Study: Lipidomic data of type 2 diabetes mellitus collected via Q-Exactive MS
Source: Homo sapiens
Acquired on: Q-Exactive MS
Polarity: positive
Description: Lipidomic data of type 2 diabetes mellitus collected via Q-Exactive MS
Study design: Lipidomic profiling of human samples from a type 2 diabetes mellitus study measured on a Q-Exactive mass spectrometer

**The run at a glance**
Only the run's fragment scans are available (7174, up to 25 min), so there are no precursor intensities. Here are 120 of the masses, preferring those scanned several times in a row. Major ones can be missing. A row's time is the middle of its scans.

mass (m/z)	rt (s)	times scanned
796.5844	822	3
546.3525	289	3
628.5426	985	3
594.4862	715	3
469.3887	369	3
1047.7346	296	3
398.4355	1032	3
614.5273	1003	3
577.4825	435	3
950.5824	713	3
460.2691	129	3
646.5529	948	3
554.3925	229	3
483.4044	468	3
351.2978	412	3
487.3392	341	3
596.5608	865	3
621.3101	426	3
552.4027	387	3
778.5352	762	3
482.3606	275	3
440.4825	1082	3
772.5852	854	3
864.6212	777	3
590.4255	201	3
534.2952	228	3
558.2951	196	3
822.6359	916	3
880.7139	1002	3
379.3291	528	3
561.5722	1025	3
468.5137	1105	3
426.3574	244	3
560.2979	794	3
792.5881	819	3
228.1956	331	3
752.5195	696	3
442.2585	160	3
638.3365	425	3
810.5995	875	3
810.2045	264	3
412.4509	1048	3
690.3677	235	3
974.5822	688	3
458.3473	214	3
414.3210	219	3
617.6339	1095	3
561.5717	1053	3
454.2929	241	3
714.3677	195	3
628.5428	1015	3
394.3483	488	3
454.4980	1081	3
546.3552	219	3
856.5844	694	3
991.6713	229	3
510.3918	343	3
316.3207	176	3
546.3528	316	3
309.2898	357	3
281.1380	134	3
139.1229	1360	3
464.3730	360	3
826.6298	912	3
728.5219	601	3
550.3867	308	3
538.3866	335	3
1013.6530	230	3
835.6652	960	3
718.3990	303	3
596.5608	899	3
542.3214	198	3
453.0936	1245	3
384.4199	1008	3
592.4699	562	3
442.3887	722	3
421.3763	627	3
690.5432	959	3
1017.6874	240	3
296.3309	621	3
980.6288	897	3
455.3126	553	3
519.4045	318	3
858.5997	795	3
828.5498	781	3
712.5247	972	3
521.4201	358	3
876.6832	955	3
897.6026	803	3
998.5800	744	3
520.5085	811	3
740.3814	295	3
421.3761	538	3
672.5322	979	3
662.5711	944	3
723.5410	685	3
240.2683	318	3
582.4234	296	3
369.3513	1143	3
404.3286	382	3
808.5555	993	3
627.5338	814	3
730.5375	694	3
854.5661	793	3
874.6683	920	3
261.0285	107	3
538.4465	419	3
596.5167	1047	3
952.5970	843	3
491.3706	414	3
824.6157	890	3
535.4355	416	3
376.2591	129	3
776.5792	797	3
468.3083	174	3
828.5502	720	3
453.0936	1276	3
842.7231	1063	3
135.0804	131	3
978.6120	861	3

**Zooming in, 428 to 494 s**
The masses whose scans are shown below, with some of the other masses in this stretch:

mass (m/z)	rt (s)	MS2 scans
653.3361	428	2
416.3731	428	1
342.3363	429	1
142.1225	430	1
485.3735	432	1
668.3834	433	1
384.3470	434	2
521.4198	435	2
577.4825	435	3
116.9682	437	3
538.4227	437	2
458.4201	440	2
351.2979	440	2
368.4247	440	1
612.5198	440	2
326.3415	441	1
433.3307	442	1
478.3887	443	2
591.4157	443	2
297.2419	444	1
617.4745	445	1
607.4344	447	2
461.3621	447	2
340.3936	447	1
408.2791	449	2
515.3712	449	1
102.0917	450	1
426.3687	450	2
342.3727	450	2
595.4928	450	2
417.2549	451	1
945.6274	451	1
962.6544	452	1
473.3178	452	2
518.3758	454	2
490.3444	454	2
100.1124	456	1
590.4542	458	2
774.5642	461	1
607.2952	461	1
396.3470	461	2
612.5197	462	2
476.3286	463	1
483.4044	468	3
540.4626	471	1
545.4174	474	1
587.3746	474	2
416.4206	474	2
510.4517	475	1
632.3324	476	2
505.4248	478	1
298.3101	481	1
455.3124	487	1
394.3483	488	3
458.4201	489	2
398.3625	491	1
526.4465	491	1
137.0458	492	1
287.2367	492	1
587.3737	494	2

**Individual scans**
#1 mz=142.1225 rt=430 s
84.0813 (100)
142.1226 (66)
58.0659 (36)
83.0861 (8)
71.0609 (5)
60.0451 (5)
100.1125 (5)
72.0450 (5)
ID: Likely formula C8H15NO ([M+H]+, ion C8H16NO+). (p = 0.72).
Assigned peaks:
- 58.0659 C3H8N+ loss of C5H8O
- 60.0451 C2H6NO+ loss of C6H10
- 72.0450 C3H6NO+ loss of C5H10
- 83.0861 C6H11+ loss of C2H5NO
- 84.0813 C5H10N+ loss of C3H6O
- 100.1125 C6H14N+ loss of C2H2O
- 142.1226 precursor

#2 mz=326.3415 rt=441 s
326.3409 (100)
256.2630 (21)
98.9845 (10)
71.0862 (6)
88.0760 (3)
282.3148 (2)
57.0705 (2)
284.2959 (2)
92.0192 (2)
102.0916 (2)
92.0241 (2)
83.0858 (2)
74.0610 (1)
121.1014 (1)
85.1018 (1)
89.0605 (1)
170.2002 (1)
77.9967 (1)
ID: Ion formula C21H44NO+; adduct and structure open.

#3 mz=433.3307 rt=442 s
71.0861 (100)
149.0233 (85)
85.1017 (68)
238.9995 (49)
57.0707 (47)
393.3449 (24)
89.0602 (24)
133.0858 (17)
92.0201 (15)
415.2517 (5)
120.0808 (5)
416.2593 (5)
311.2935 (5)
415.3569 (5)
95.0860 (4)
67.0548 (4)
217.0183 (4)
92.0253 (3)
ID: Likely formula C27H44O4 ([M+H]+, ion C27H45O4+). (p = 0.87). Class: Benzene and substituted derivatives.
Assigned peaks:
- 57.0707 C4H9+
- 71.0861 C5H11+
- 85.1017 C6H13+
- 95.0860 C7H11+
- 149.0233 C8H5O3+
Chance of each structure for C27H44O4 [M+H]+:
- CC(C)CCCCCCCOC(=O)c1ccccc1C(=O)OCCCCCCC(C)C, p=0.14
- 2-O-decyl 1-O-nonyl benzene-1,2-dicarboxylate, CCCCCCCCCCOC(=O)c1ccccc1C(=O)OCCCCCCCCC, p=0.09
- something else, p=0.77

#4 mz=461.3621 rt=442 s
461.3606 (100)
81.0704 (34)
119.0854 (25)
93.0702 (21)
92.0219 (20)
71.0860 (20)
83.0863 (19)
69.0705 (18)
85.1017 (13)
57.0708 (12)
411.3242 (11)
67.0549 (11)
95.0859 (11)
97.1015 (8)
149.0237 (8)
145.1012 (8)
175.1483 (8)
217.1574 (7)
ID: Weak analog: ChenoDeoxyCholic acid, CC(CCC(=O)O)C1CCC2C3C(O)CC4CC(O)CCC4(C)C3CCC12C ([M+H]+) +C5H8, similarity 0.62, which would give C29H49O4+. Tentative formulas, best first: C29H49O4+, score 0.80. Assuming C29H49O4+: fragment formulas: 175.1483 C13H19+, 149.0237 C8H5O3+, 145.1012 C11H13+, 119.0854 C9H11+, 97.1015 C7H13+, 95.0859 C7H11+, 93.0702 C7H9+, 85.1017 C6H13+, 83.0863 C6H11+, 81.0704 C6H9+, 71.0860 C5H11+, 69.0705 C5H9+, 67.0549 C5H7+, 57.0708 C4H9+.

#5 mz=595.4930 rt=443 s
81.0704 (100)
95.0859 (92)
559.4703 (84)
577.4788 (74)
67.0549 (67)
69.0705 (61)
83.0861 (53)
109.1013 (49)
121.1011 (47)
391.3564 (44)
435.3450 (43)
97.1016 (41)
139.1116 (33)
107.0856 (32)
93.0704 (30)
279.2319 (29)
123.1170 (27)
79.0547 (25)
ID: Small ions: 123.1170 C9H15+, 121.1011 C9H13+, 109.1013 C8H13+, 107.0856 C8H11+, 97.1016 C7H13+, 95.0859 C7H11+, 93.0704 C7H9+, 83.0861 C6H11+, 81.0704 C6H9+, 79.0547 C6H7+, 69.0705 C5H9+, 67.0549 C5H7+.

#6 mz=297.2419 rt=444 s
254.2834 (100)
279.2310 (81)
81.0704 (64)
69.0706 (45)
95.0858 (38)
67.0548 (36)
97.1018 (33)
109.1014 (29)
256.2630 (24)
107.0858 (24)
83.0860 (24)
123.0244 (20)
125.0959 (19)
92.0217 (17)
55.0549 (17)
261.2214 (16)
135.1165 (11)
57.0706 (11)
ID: Ion formula C18H33O3+; adduct and structure open. (p = 1.00).
Assigned peaks:
- 55.0549 C4H7+
- 57.0706 C4H9+
- 67.0548 C5H7+
- 69.0706 C5H9+
- 81.0704 C6H9+
- 83.0860 C6H11+
- 95.0858 C7H11+
- 97.1018 C7H13+
- 107.0858 C8H11+ loss of C10H22O3
- 109.1014 C8H13+ loss of C10H20O3
- 125.0959 C8H13O+ loss of C10H20O2
- 135.1165 C10H15+ loss of C8H18O3
- 261.2214 C18H29O+ loss of 2 H2O

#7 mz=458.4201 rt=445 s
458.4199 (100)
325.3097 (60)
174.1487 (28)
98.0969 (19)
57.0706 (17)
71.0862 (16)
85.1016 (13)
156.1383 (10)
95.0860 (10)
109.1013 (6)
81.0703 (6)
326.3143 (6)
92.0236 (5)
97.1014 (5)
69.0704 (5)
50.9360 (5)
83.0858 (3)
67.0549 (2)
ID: Ion formula C27H56NO4+; adduct and structure open. (p = 0.98). Class: Fatty Acyls.
Assigned peaks:
- 57.0706 C4H9+
- 67.0549 C5H7+
- 69.0704 C5H9+
- 71.0862 C5H11+
- 81.0703 C6H9+
- 83.0858 C6H11+
- 85.1016 C6H13+
- 95.0860 C7H11+
- 97.1014 C7H13+
- 98.0969 C6H12N+
- 109.1013 C8H13+
- 156.1383 C9H18NO+
- 174.1487 C9H20NO2+
- 458.4199 precursor

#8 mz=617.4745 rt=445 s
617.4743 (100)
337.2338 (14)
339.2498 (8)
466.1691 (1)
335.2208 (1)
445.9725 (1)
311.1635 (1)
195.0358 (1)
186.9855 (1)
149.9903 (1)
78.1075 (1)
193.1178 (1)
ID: Ion formula probably C36H66NaO6+. A better scan would help confirm this.

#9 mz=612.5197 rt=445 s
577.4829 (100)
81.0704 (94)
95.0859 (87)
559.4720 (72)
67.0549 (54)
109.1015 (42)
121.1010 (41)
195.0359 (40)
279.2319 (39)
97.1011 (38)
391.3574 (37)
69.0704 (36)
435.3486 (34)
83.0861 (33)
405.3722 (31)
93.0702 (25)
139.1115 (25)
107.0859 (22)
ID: Ion formula probably C36H70NO6+.
Assigned peaks:
- 67.0549 C5H7+
- 69.0704 C5H9+
- 81.0704 C6H9+
- 83.0861 C6H11+
- 93.0702 C7H9+
- 95.0859 C7H11+
- 97.1011 C7H13+
- 107.0859 C8H11+
- 109.1015 C8H13+
- 121.1010 C9H13+
- 139.1115 C9H15O+
- 279.2319 C18H31O2+
- 391.3574 C26H47O2+
- 559.4720 C36H63O4+ loss of 2 H2O + NH3
- 577.4829 C36H65O5+ loss of H2O + NH3

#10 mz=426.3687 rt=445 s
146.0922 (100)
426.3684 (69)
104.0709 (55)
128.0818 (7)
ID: Small ions: 128.0818 C5H10N3O+, 104.0709 C4H10NO2+.

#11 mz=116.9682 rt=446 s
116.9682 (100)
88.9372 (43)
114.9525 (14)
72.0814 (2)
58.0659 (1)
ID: Likely inorganic or metal-containing ion. (p = 0.80)

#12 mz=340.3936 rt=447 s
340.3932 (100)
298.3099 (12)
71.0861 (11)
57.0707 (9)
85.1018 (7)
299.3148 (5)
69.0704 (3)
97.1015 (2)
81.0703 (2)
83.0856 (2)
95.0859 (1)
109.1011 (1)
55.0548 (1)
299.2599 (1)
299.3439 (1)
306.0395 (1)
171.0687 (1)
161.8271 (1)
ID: Ion formula probably C23H50N+. (p = 0.66).
Assigned peaks:
- 55.0548 C4H7+
- 57.0707 C4H9+
- 69.0704 C5H9+
- 71.0861 C5H11+
- 83.0856 C6H11+
- 85.1018 C6H13+
- 97.1015 C7H13+
- 340.3932 precursor

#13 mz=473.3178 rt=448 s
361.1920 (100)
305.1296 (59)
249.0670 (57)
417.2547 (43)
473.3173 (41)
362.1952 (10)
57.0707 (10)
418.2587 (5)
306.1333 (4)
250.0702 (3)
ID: Likely formula C29H45O3P ([M+H]+, ion C29H46O3P+).

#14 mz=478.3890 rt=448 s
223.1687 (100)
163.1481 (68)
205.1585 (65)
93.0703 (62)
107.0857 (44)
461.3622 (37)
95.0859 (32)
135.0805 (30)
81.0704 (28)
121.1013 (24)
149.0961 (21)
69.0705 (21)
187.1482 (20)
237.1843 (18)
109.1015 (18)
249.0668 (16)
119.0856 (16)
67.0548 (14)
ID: Ion formula probably C29H52NO4+. (p = 0.52).
Assigned peaks:
- 67.0548 C5H7+
- 69.0705 C5H9+
- 81.0704 C6H9+
- 93.0703 C7H9+
- 95.0859 C7H11+
- 107.0857 C8H11+
- 109.1015 C8H13+
- 119.0856 C9H11+
- 121.1013 C9H13+
- 135.0805 C9H11O+
- 149.0961 C10H13O+
- 163.1481 C12H19+
- 187.1482 C14H19+
- 205.1585 C14H21O+

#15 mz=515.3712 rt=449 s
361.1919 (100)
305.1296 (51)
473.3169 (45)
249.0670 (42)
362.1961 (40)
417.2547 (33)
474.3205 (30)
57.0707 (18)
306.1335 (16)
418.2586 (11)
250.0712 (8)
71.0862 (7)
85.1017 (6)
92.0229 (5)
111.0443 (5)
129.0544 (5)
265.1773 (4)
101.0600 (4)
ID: Ion formula probably C30H52NaO5+. A better scan would help confirm this. Much of the strong signal is not assigned to this ion.

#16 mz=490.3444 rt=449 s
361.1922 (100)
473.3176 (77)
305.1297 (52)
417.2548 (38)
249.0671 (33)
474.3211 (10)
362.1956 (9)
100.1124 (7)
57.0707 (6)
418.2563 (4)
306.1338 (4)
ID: Comes out with scan 13, and together they fit one molecule, C29H45O3P, as [M+H]+ there and [M+NH4]+ here. That would make the ion C29H49NO3P+.

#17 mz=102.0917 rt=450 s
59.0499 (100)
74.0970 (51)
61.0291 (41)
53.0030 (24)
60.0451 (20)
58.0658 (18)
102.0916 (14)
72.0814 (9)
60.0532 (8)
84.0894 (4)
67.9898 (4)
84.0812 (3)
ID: Ion formula probably C5H12NO+. (p = 0.90).
Assigned peaks:
- 58.0658 C3H8N+ loss of C2H4O
- 59.0499 C3H7O+ loss of C2H5N
- 60.0451 C2H6NO+ loss of C3H6
- 72.0814 C4H10N+ loss of CH2O
- 74.0970 C4H12N+ loss of CO
- 102.0916 precursor

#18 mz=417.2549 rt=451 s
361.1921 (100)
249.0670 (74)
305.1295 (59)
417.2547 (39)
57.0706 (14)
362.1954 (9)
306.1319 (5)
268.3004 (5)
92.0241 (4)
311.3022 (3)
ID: Likely formula C25H37O3P ([M+H]+, ion C25H38O3P+).

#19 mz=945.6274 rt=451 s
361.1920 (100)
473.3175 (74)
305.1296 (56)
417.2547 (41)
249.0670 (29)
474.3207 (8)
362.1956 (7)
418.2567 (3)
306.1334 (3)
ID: Comes out with scan 13, and the two masses fit one molecule, C29H45O3P, as [M+H]+ there and [2M+H]+ here. That would make the ion C58H91O6P2+.
Assigned peaks:
- 305.1296 C10H27O6P2+
- 361.1920 C14H35O6P2+
- 417.2547 C18H43O6P2+
- 473.3175 C22H51O6P2+

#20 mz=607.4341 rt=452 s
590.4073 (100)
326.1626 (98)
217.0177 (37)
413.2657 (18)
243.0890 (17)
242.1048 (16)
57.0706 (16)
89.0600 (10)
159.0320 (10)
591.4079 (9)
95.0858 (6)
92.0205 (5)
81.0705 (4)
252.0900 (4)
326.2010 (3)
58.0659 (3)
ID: Small ions: 95.0858 C7H11+, 89.0600 C4H9O2+.

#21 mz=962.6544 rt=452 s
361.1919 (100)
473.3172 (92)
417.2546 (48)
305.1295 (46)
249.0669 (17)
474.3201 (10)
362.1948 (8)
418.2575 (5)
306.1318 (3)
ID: Comes out with scan 13, and together they fit one molecule, C29H45O3P, as [M+H]+ there and [2M+NH4]+ here. That would make the ion C58H94NO6P2+.
Assigned peaks:
- 305.1295 C10H27O6P2+
- 361.1919 C14H35O6P2+
- 417.2546 C18H43O6P2+
- 473.3172 C22H51O6P2+

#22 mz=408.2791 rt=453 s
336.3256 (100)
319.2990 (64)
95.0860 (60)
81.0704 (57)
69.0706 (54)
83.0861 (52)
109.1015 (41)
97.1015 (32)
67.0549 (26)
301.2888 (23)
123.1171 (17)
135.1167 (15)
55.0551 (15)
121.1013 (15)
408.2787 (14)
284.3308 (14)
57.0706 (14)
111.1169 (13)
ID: Small ions: 135.1167 C10H15+, 123.1171 C9H15+, 121.1013 C9H13+, 111.1169 C8H15+, 109.1015 C8H13+, 97.1015 C7H13+, 95.0860 C7H11+, 83.0861 C6H11+, 81.0704 C6H9+, 69.0706 C5H9+, 67.0549 C5H7+.

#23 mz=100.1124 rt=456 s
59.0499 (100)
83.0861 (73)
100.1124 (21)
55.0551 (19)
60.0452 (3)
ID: Ion formula C6H14N+; adduct and structure open.

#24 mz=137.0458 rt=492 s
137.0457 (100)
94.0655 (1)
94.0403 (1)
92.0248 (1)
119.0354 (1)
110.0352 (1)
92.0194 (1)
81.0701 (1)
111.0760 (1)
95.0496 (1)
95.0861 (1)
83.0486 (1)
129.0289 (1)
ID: Likely formula C5H4N4O ([M+H]+, ion C5H5N4O+).

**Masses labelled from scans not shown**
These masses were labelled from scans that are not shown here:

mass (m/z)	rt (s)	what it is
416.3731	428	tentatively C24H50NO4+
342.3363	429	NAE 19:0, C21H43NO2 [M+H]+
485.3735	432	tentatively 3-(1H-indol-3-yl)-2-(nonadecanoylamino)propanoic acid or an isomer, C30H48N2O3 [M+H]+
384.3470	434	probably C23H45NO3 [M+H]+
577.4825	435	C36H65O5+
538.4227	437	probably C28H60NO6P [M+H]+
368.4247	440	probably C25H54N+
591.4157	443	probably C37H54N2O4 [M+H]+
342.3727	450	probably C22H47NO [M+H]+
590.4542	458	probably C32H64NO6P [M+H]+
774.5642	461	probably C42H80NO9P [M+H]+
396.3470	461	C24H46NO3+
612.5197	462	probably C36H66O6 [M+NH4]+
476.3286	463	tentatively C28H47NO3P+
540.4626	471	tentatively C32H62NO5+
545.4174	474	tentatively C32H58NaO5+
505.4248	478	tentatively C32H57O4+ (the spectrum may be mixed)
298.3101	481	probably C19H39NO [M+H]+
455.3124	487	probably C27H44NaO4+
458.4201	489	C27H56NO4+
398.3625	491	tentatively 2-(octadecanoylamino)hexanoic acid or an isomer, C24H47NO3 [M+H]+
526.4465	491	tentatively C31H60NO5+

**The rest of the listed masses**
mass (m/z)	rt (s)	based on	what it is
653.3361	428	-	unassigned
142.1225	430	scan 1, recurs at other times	probably C8H15NO [M+H]+ (perhaps background, or a peak's tail)
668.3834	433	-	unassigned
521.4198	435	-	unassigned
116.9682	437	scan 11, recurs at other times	probably an inorganic or metal-containing ion (perhaps background, or a peak's tail)
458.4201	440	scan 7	C27H56NO4+
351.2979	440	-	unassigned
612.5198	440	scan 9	tentatively C36H70NO6+
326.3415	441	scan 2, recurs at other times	probably C21H44NO+ (perhaps background, or a peak's tail)
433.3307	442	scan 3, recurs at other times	probably C27H44O4 [M+H]+ (perhaps background, or a peak's tail)
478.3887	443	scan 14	tentatively C29H52NO4+
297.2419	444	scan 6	C18H33O3+
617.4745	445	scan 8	tentatively C36H66NaO6+
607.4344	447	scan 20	unassigned
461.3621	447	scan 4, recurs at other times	unassigned (perhaps background, or a peak's tail)
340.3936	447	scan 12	tentatively C23H50N+
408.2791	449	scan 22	unassigned
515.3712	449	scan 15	tentatively C30H52NaO5+ (the spectrum may be mixed)
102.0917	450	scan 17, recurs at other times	tentatively C5H12NO+ (perhaps background, or a peak's tail)
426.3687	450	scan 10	unassigned
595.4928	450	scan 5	unassigned
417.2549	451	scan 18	probably C25H37O3P [M+H]+
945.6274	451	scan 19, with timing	probably [2M+H]+ of the molecule that gives 473.3178 (C29H45O3P)
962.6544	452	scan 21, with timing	probably [2M+NH4]+ of the molecule that gives 473.3178 (C29H45O3P)
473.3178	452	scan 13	probably C29H45O3P [M+H]+
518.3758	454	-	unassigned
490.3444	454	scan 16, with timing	probably [M+NH4]+ of the molecule that gives 473.3178 (C29H45O3P)
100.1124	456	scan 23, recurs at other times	probably C6H14N+ (perhaps background, or a peak's tail)
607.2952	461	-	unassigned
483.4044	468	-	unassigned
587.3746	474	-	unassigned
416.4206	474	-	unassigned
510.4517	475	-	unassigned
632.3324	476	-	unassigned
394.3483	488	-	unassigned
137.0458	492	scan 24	probably C5H4N4O [M+H]+
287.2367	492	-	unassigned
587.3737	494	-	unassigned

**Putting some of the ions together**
- At 452 s, 4 masses probably come from one molecule, C29H45O3P: 473.3178 [M+H]+, 490.3444 [M+NH4]+, 945.6274 [2M+H]+ and 962.6544 [2M+NH4]+.